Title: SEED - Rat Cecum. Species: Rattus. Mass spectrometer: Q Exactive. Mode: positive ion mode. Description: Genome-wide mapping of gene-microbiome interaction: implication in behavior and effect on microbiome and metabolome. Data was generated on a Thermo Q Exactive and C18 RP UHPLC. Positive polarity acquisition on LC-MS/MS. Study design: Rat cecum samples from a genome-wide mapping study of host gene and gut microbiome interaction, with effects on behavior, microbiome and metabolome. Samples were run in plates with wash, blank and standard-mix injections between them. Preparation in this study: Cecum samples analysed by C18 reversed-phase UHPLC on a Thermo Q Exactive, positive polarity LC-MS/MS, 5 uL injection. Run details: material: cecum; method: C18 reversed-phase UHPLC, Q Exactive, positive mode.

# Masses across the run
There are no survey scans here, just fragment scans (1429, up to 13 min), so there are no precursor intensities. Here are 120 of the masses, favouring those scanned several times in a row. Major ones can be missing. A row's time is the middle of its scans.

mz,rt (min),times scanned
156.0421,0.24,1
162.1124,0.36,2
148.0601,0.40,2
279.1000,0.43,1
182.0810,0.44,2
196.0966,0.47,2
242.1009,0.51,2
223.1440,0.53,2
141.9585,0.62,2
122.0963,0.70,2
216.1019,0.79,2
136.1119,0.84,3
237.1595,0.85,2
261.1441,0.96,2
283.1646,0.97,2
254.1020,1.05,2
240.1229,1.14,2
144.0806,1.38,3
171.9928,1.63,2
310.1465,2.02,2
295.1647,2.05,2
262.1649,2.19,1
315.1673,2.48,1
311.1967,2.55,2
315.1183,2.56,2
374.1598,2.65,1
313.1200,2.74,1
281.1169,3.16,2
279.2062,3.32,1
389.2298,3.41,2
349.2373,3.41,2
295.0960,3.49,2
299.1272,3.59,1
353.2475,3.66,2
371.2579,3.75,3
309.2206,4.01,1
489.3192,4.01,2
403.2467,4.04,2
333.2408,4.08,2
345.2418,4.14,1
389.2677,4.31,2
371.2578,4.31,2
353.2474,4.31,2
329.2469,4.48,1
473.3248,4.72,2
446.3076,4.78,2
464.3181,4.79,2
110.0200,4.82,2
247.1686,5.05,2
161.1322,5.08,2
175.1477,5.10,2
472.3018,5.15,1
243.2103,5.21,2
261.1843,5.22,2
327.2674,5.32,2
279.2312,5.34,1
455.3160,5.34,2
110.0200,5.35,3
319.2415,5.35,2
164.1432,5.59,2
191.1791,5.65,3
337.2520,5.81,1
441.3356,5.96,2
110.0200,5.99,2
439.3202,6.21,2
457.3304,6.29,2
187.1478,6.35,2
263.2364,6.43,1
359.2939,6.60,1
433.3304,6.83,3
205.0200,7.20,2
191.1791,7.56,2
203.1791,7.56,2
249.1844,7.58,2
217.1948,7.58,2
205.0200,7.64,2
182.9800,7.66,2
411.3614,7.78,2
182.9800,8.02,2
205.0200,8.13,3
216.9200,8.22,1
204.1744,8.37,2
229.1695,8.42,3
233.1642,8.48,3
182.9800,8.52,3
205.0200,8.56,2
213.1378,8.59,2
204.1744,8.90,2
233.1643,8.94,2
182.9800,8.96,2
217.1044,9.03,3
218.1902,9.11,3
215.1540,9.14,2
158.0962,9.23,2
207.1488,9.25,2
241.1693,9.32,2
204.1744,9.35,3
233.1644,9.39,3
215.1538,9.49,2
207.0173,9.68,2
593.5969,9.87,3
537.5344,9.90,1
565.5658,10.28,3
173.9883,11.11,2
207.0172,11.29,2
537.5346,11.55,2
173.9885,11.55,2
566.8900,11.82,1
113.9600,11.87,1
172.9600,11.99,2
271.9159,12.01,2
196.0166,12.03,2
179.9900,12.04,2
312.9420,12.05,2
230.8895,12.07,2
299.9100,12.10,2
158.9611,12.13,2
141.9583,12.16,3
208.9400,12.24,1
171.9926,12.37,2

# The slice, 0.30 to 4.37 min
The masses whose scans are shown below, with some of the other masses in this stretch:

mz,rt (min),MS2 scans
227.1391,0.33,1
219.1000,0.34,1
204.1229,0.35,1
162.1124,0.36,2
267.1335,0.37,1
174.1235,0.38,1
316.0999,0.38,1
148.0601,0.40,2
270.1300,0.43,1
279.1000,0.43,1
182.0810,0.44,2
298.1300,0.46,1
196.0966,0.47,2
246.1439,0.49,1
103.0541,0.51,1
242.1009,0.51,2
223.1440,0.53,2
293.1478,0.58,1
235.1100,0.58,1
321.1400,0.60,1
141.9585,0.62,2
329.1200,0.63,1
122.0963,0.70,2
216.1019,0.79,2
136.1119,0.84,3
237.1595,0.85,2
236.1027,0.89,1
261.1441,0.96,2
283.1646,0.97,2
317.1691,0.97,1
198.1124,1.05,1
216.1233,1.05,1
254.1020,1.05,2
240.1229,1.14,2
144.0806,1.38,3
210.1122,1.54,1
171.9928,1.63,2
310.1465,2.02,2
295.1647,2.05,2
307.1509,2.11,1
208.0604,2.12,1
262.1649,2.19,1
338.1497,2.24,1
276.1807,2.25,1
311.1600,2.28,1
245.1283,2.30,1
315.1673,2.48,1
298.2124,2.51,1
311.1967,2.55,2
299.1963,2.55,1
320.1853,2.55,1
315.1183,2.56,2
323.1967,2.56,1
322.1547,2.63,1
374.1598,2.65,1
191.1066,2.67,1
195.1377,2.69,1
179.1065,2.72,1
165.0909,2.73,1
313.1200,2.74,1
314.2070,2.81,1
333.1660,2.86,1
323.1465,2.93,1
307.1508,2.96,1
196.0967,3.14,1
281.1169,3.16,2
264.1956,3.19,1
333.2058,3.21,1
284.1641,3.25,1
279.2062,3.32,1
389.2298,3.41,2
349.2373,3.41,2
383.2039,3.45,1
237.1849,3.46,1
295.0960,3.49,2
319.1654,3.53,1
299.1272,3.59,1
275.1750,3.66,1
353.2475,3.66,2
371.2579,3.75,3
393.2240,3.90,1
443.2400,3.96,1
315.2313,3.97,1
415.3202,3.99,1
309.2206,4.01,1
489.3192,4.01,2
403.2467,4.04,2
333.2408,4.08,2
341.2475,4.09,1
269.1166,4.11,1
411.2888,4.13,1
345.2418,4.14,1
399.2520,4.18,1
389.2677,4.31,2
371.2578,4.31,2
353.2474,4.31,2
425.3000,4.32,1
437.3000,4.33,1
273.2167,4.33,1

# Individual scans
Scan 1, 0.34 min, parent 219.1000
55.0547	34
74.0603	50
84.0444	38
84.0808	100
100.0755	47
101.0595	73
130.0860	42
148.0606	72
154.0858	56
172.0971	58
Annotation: By mass alone: 101.0595 C5H9O2+, 100.0755 C5H10NO+, 84.0808 C5H10N+, 84.0444 C4H6NO+, 74.0603 C3H8NO+, 55.0547 C4H7+.

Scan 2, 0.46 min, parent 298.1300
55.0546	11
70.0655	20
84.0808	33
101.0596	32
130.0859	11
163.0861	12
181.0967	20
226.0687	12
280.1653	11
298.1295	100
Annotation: By mass alone: 130.0859 C6H12NO2+, 101.0596 C5H9O2+, 84.0808 C5H10N+, 70.0655 C4H8N+, 55.0546 C4H7+.

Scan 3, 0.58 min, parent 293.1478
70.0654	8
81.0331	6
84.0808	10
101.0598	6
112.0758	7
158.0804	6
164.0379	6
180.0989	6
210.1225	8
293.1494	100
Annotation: Ion formula probably C15H21N2O4+. A better scan would help confirm this.
Assigned peaks:
- 70.0654 = C4H8N+
- 81.0331 = C5H5O+
- 84.0808 = C5H10N+
- 101.0598 = C5H9O2+
- 112.0758 = C6H10NO+
- 158.0804 = C7H12NO3+
- 293.1494 = C15H21N2O4+ precursor

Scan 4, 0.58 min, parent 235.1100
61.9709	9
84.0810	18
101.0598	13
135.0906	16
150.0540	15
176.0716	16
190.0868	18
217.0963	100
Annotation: Ion formula probably C9H19N2O3S+. A better scan would help confirm this.

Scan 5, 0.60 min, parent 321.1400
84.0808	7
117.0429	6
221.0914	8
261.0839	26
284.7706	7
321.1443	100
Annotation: By mass alone: 84.0808 C5H10N+. Ranked ion formulas (unconfirmed): C17H19F2N2O2+, score 0.15.

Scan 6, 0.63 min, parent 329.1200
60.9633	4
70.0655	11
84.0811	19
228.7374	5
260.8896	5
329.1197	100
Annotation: By mass alone: 84.0811 C5H10N+, 70.0655 C4H8N+.

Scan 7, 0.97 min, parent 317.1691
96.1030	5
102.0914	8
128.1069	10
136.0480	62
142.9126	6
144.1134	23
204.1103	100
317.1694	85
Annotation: By mass alone: 128.1069 C7H14NO+, 102.0914 C5H12NO+.

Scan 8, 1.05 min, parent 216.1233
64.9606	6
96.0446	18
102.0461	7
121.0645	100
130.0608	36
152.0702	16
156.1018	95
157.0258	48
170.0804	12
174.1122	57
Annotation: C10H18NO4+; most likely C10H17NO4 as [M+H]+. No structure assigned.
Assigned peaks:
- 96.0446 = C5H6NO+
- 121.0645 = C8H9O+
- 152.0702 = C8H10NO2+
- 156.1018 = C8H14NO2+ loss of C2H4O2
- 170.0804 = C8H12NO3+ loss of C2H6O
- 174.1122 = C8H16NO3+ loss of C2H2O

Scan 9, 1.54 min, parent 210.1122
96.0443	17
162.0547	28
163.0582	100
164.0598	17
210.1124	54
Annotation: Composition C11H16NO3+; not identified further. A better scan would help confirm this. Some main peaks are unassigned, so the spectrum may be mixed.

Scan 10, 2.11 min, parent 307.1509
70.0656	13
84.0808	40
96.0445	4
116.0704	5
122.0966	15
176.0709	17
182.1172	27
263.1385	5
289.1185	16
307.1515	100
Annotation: By mass alone: 116.0704 C5H10NO2+, 96.0445 C5H6NO+, 84.0808 C5H10N+, 70.0656 C4H8N+.

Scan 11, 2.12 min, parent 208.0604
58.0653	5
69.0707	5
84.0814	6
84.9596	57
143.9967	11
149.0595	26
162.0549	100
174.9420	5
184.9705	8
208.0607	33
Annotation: Reads as calcium adduct ion (CaC4H14N3O4+).

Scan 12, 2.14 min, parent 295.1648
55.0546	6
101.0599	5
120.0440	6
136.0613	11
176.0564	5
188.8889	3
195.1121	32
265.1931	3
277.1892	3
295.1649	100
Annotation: Composition C15H23N2O4+; not identified further. A better scan would help confirm this.
Assigned peaks:
- 55.0546 = C4H7+
- 101.0599 = C5H9O2+
- 120.0440 = C7H6NO+
- 195.1121 = C10H15N2O2+
- 295.1649 = C15H23N2O4+ precursor

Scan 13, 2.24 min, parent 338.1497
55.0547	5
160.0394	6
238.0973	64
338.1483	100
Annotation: C19H20N3O3+; most likely C19H19N3O3 as [M+H]+. No structure assigned.
Assigned peaks:
- 55.0547 = C4H7+
- 160.0394 = C9H6NO2+
- 238.0973 = C14H12N3O+
- 338.1483 = C19H20N3O3+ precursor

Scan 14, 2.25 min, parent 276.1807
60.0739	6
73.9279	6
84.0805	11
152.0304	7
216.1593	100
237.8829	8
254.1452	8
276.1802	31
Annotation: C13H26NO5+; most likely C13H25NO5 as [M+H]+. No structure assigned. A better scan would help confirm this.
Assigned peaks:
- 84.0805 = C5H10N+
- 216.1593 = C11H22NO3+ loss of C2H4O2
- 276.1802 = C13H26NO5+ precursor

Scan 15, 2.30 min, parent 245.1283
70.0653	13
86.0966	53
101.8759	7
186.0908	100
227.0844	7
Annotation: C14H17N2O2+; most likely C14H16N2O2 as [M+H]+. No structure assigned.
Assigned peaks:
- 70.0653 = C4H8N+
- 86.0966 = C5H12N+
- 186.0908 = C12H12NO+ loss of C2H5NO

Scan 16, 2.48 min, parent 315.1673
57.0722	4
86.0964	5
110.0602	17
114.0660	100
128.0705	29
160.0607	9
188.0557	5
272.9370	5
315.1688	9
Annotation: By mass alone: 128.0705 C6H10NO2+, 114.0660 C4H8N3O+, 110.0602 C6H8NO+.

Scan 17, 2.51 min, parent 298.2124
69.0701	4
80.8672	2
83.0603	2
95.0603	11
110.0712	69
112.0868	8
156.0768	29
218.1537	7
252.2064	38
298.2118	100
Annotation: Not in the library, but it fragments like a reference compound (CCCCCC(CC)NC(Cc1cnc[nH]1)C(=O)O) offset by +30.0106 = +CH2O. (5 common, 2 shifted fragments) Formula C15H27N3O3, [M+H]+.
Assigned peaks:
- 83.0603 = C4H7N2+
- 95.0603 = C5H7N2+
- 110.0712 = C5H8N3+
- 112.0868 = C5H10N3+
- 156.0768 = C6H10N3O2+
- 252.2064 = C14H26N3O+ loss of CH2O2
- 298.2118 = C15H28N3O3+ precursor

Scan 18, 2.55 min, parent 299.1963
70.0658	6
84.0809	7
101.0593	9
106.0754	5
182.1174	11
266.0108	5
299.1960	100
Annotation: Ion formula probably C15H27N2O4+. This ion alone may not settle the call.
Assigned peaks:
- 70.0658 = C4H8N+
- 84.0809 = C5H10N+
- 101.0593 = C5H9O2+
- 182.1174 = C10H16NO2+
- 299.1960 = C15H27N2O4+ precursor

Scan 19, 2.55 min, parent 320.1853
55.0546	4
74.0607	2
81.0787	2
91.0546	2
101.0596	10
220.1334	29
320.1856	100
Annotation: Composition C18H26NO4+; not identified further.
Assigned peaks:
- 55.0546 = C4H7+
- 74.0607 = C3H8NO+
- 91.0546 = C7H7+
- 101.0596 = C5H9O2+
- 220.1334 = C13H18NO2+
- 320.1856 = C18H26NO4+ precursor

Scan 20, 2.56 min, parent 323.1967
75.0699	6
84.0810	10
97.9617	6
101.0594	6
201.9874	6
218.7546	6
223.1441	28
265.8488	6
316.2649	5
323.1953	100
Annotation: By mass alone: 101.0594 C5H9O2+, 84.0810 C5H10N+. Ranked ion formulas (unconfirmed): C17H27N2O4+, score 0.13.

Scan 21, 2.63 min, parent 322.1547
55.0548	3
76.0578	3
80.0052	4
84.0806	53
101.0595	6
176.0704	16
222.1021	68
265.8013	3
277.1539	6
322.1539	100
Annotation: C19H20N3O2+ fits the precursor's mass; [M+H]+ of C19H19N3O2. Structure not assigned.
Assigned peaks:
- 55.0548 = C4H7+
- 84.0806 = C5H10N+
- 101.0595 = C5H9O2+
- 176.0704 = C10H10NO2+
- 222.1021 = C14H12N3+
- 322.1539 = C19H20N3O2+ precursor

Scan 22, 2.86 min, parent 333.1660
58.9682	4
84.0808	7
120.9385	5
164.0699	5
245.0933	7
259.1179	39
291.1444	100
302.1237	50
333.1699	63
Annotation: Neutral losses: CH5N to 302.1237. By mass alone: 84.0808 C5H10N+. Ranked ion formulas (unconfirmed): C15H29N2O2S2+, score 0.26.

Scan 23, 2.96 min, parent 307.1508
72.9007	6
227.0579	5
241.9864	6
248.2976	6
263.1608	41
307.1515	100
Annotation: Composition C15H24NaO5+; not identified further.
Assigned peaks:
- 263.1608 = C14H24NaO3+ loss of CO2
- 307.1515 = C15H24NaO5+ precursor

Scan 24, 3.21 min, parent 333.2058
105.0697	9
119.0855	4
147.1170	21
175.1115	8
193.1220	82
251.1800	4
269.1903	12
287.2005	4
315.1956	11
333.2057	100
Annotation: Composition C20H29O4+; not identified further.
Assigned peaks:
- 105.0697 = C8H9+
- 119.0855 = C9H11+
- 147.1170 = C11H15+
- 175.1115 = C12H15O+
- 193.1220 = C12H17O2+
- 251.1800 = C19H23+
- 269.1903 = C19H25O+ loss of CH2O2 + H2O
- 287.2005 = C19H27O2+ loss of CH2O2
- 315.1956 = C20H27O3+ loss of H2O
- 333.2057 = C20H29O4+ precursor

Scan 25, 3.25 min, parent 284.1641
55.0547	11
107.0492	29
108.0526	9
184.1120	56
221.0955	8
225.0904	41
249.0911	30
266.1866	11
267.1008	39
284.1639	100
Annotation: Composition C18H22NO2+; not identified further.
Assigned peaks:
- 55.0547 = C4H7+
- 107.0492 = C7H7O+
- 184.1120 = C13H14N+
- 221.0955 = C16H13O+
- 225.0904 = C15H13O2+ loss of C3H9N
- 284.1639 = C18H22NO2+ precursor

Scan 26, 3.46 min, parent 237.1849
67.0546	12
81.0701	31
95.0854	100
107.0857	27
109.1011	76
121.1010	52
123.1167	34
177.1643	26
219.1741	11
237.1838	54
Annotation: Composition C15H25O2+; not identified further.
Assigned peaks:
- 67.0546 = C5H7+
- 81.0701 = C6H9+
- 95.0854 = C7H11+
- 107.0857 = C8H11+
- 109.1011 = C8H13+
- 121.1010 = C9H13+
- 123.1167 = C9H15+
- 177.1643 = C13H21+ loss of C2H4O2
- 219.1741 = C15H23O+ loss of H2O
- 237.1838 = C15H25O2+ precursor

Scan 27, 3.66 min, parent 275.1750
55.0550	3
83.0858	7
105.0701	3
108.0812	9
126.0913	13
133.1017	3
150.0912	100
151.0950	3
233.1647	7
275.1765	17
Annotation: Ion formula probably C16H23N2O2+.
Assigned peaks:
- 83.0858 = C6H11+
- 108.0812 = C7H10N+
- 126.0913 = C7H12NO+
- 150.0912 = C9H12NO+
- 233.1647 = C14H21N2O+ loss of C2H2O
- 275.1765 = C16H23N2O2+ precursor

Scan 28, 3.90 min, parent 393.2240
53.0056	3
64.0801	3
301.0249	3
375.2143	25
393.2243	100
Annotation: Composition C20H34NaO6+; not identified further.
Chance of each structure for C20H34O6 [M+Na]+:
- Kalmanol, CC1(O)CC2(O)CC(O)C3(O)C(CC(O)C3(C)C)C(C)(O)C3CCC1C32 27%
- grayanotoxin III, CC1(O)CC23CC(O)C4(O)C(CC(O)C4(C)C)C(C)(O)C2CCC1C3O 13%
- other 60%
Assigned peaks:
- 375.2143 = C20H32NaO5+ loss of H2O
- 393.2243 = C20H34NaO6+ precursor

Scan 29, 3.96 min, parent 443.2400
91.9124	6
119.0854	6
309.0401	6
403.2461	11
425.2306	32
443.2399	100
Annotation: Composition C24H36NaO6+; not identified further.
Assigned peaks:
- 119.0854 = C9H11+
- 425.2306 = C24H34NaO5+ loss of H2O
- 443.2399 = C24H36NaO6+ precursor

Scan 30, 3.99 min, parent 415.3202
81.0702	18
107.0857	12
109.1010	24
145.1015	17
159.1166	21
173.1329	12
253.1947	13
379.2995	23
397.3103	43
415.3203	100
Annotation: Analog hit: cholestan-6-oxo-3,5-diol (LMST01010126) | CC(C)CCCC(C)C1CCC2C3CC(=O)C4(O)CC(O)CCC4(C)C3CCC12C | [M+H-H2O]+ | delta +13.9793 | +O -H2. 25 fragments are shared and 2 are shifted. Ion formula C27H43O3+. Treat the relationship as a lead only.
Assigned peaks:
- 81.0702 = C6H9+
- 107.0857 = C8H11+
- 109.1010 = C8H13+
- 145.1015 = C11H13+
- 159.1166 = C12H15+
- 173.1329 = C13H17+
- 253.1947 = C19H25+
- 379.2995 = C27H39O+ loss of 2 H2O
- 397.3103 = C27H41O2+ loss of H2O
- 415.3203 = C27H43O3+ precursor

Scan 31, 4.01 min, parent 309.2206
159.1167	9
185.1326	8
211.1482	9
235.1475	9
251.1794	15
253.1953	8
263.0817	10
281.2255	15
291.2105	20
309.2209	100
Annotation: Composition C22H29O+; not identified further.
Assigned peaks:
- 159.1167 = C12H15+
- 185.1326 = C14H17+
- 211.1482 = C16H19+ loss of C6H10O
- 235.1475 = C18H19+ loss of C4H10O
- 251.1794 = C19H23+ loss of C3H6O
- 253.1953 = C19H25+ loss of C3H4O
- 281.2255 = C21H29+ loss of CO
- 291.2105 = C22H27+ loss of H2O
- 309.2209 = C22H29O+ precursor

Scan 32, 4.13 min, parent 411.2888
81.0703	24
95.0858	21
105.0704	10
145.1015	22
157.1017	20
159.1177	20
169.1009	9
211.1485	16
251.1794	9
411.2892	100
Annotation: Composition C27H39O3+; not identified further. Likely class: Steroids and steroid derivatives.
Assigned peaks:
- 81.0703 = C6H9+
- 95.0858 = C7H11+
- 105.0704 = C8H9+
- 145.1015 = C11H13+
- 157.1017 = C12H13+
- 169.1009 = C13H13+
- 211.1485 = C16H19+
- 251.1794 = C19H23+
- 411.2892 = C27H39O3+ precursor

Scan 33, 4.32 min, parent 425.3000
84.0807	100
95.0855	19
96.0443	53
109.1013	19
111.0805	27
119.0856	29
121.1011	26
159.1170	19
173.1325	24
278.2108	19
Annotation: Best formula C23H40N2O5 as [M+H]+; not identified further.
Assigned peaks:
- 84.0807 = C5H10N+
- 95.0855 = C7H11+
- 96.0443 = C5H6NO+
- 109.1013 = C8H13+
- 111.0805 = C7H11O+
- 119.0856 = C9H11+
- 121.1011 = C9H13+
- 159.1170 = C12H15+
- 173.1325 = C13H17+
- 278.2108 = C17H28NO2+

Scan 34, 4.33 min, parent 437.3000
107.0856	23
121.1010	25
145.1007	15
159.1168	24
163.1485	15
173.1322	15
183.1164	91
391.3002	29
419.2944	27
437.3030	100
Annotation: By mass alone: 173.1322 C13H17+, 163.1485 C12H19+, 159.1168 C12H15+, 145.1007 C11H13+, 121.1010 C9H13+, 107.0856 C8H11+.

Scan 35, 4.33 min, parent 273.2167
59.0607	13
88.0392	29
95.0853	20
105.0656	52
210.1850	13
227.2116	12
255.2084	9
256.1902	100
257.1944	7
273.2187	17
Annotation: C14H29N2O3+; most likely C14H28N2O3 as [M+H]+. No structure assigned. Likely class: Carboxylic acids and derivatives.
Assigned peaks:
- 59.0607 = C2H7N2+
- 88.0392 = C3H6NO2+
- 95.0853 = C7H11+
- 105.0656 = C3H9N2O2+
- 210.1850 = C13H24NO+ loss of CH5NO2
- 227.2116 = C13H27N2O+ loss of CH2O2
- 256.1902 = C14H26NO3+ loss of NH3
- 273.2187 = C14H29N2O3+ precursor

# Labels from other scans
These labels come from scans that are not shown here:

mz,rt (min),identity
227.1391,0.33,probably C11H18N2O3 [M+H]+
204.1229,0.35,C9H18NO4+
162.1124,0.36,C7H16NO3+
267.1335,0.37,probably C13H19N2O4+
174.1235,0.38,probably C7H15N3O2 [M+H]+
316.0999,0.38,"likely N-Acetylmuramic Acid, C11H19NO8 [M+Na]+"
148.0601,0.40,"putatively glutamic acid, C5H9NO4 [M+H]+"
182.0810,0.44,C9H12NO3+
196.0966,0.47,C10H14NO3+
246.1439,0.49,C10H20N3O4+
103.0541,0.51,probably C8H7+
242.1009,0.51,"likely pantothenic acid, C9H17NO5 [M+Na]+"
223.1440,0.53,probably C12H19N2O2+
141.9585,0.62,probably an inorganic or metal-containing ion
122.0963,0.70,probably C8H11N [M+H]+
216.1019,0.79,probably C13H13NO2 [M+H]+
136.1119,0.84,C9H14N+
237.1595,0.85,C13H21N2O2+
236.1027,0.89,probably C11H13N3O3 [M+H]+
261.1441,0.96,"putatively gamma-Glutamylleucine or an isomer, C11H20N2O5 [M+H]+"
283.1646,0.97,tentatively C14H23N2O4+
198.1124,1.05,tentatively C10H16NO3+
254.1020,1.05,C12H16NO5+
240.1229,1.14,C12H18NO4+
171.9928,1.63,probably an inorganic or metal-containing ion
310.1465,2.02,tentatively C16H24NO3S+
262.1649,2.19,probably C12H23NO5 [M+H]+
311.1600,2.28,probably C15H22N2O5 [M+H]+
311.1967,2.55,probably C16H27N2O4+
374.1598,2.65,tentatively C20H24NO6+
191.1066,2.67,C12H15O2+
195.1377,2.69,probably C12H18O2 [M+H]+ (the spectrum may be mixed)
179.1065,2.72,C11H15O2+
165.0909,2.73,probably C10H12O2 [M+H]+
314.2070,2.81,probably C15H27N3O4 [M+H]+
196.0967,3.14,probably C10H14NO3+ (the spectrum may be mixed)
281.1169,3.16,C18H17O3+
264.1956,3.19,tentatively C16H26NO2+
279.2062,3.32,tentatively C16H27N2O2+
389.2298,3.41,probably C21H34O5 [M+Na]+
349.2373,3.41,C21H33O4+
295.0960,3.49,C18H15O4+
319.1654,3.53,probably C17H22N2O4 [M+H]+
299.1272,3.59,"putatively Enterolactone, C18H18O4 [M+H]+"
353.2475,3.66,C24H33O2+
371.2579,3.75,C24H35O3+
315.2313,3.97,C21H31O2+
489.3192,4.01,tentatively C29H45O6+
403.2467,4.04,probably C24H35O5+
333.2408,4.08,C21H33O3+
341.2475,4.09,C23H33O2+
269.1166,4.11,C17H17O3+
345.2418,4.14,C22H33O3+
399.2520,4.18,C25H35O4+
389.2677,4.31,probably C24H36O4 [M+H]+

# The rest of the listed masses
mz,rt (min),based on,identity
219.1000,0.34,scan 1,unknown
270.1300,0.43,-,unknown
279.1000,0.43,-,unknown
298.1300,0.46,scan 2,unknown
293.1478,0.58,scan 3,tentatively C15H21N2O4+
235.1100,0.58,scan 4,tentatively C9H19N2O3S+
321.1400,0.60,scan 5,unknown
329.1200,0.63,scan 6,unknown
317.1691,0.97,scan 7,unknown
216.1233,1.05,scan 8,probably C10H17NO4 [M+H]+
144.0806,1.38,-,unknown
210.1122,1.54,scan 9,probably C11H16NO3+ (the spectrum may be mixed)
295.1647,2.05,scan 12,probably C15H23N2O4+
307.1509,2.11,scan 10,unknown
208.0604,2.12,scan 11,probably a calcium adduct ion
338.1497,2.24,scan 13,probably C19H19N3O3 [M+H]+
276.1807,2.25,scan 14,probably C13H25NO5 [M+H]+
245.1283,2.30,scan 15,probably C14H16N2O2 [M+H]+
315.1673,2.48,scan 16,unknown
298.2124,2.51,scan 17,probably C15H27N3O3 [M+H]+
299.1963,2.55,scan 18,tentatively C15H27N2O4+
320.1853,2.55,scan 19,C18H26NO4+
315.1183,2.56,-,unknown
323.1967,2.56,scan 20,unknown
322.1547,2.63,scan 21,probably C19H19N3O2 [M+H]+
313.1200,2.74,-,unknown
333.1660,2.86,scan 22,unknown
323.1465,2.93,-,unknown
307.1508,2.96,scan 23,C15H24NaO5+
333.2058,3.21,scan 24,C20H29O4+
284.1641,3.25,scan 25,C18H22NO2+
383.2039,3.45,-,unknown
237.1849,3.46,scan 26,C15H25O2+
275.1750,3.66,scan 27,tentatively C16H23N2O2+
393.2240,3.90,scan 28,C20H34NaO6+
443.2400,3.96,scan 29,C24H36NaO6+
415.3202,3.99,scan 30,C27H43O3+
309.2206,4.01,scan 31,C22H29O+
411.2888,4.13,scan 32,C27H39O3+
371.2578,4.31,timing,probably [M+H-H2O]+ of the molecule that gives 389.2677 (C24H36O4)
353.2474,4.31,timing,probably [M+H-2H2O]+ of the molecule that gives 389.2677 (C24H36O4)
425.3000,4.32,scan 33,probably C23H40N2O5 [M+H]+
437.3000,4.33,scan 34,unknown
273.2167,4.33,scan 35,probably C14H28N2O3 [M+H]+

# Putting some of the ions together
- At 4.31 min, 3 masses probably come from one molecule, C24H36O4: 389.2677 [M+H]+, 371.2578 [M+H-H2O]+ and 353.2474 [M+H-2H2O]+.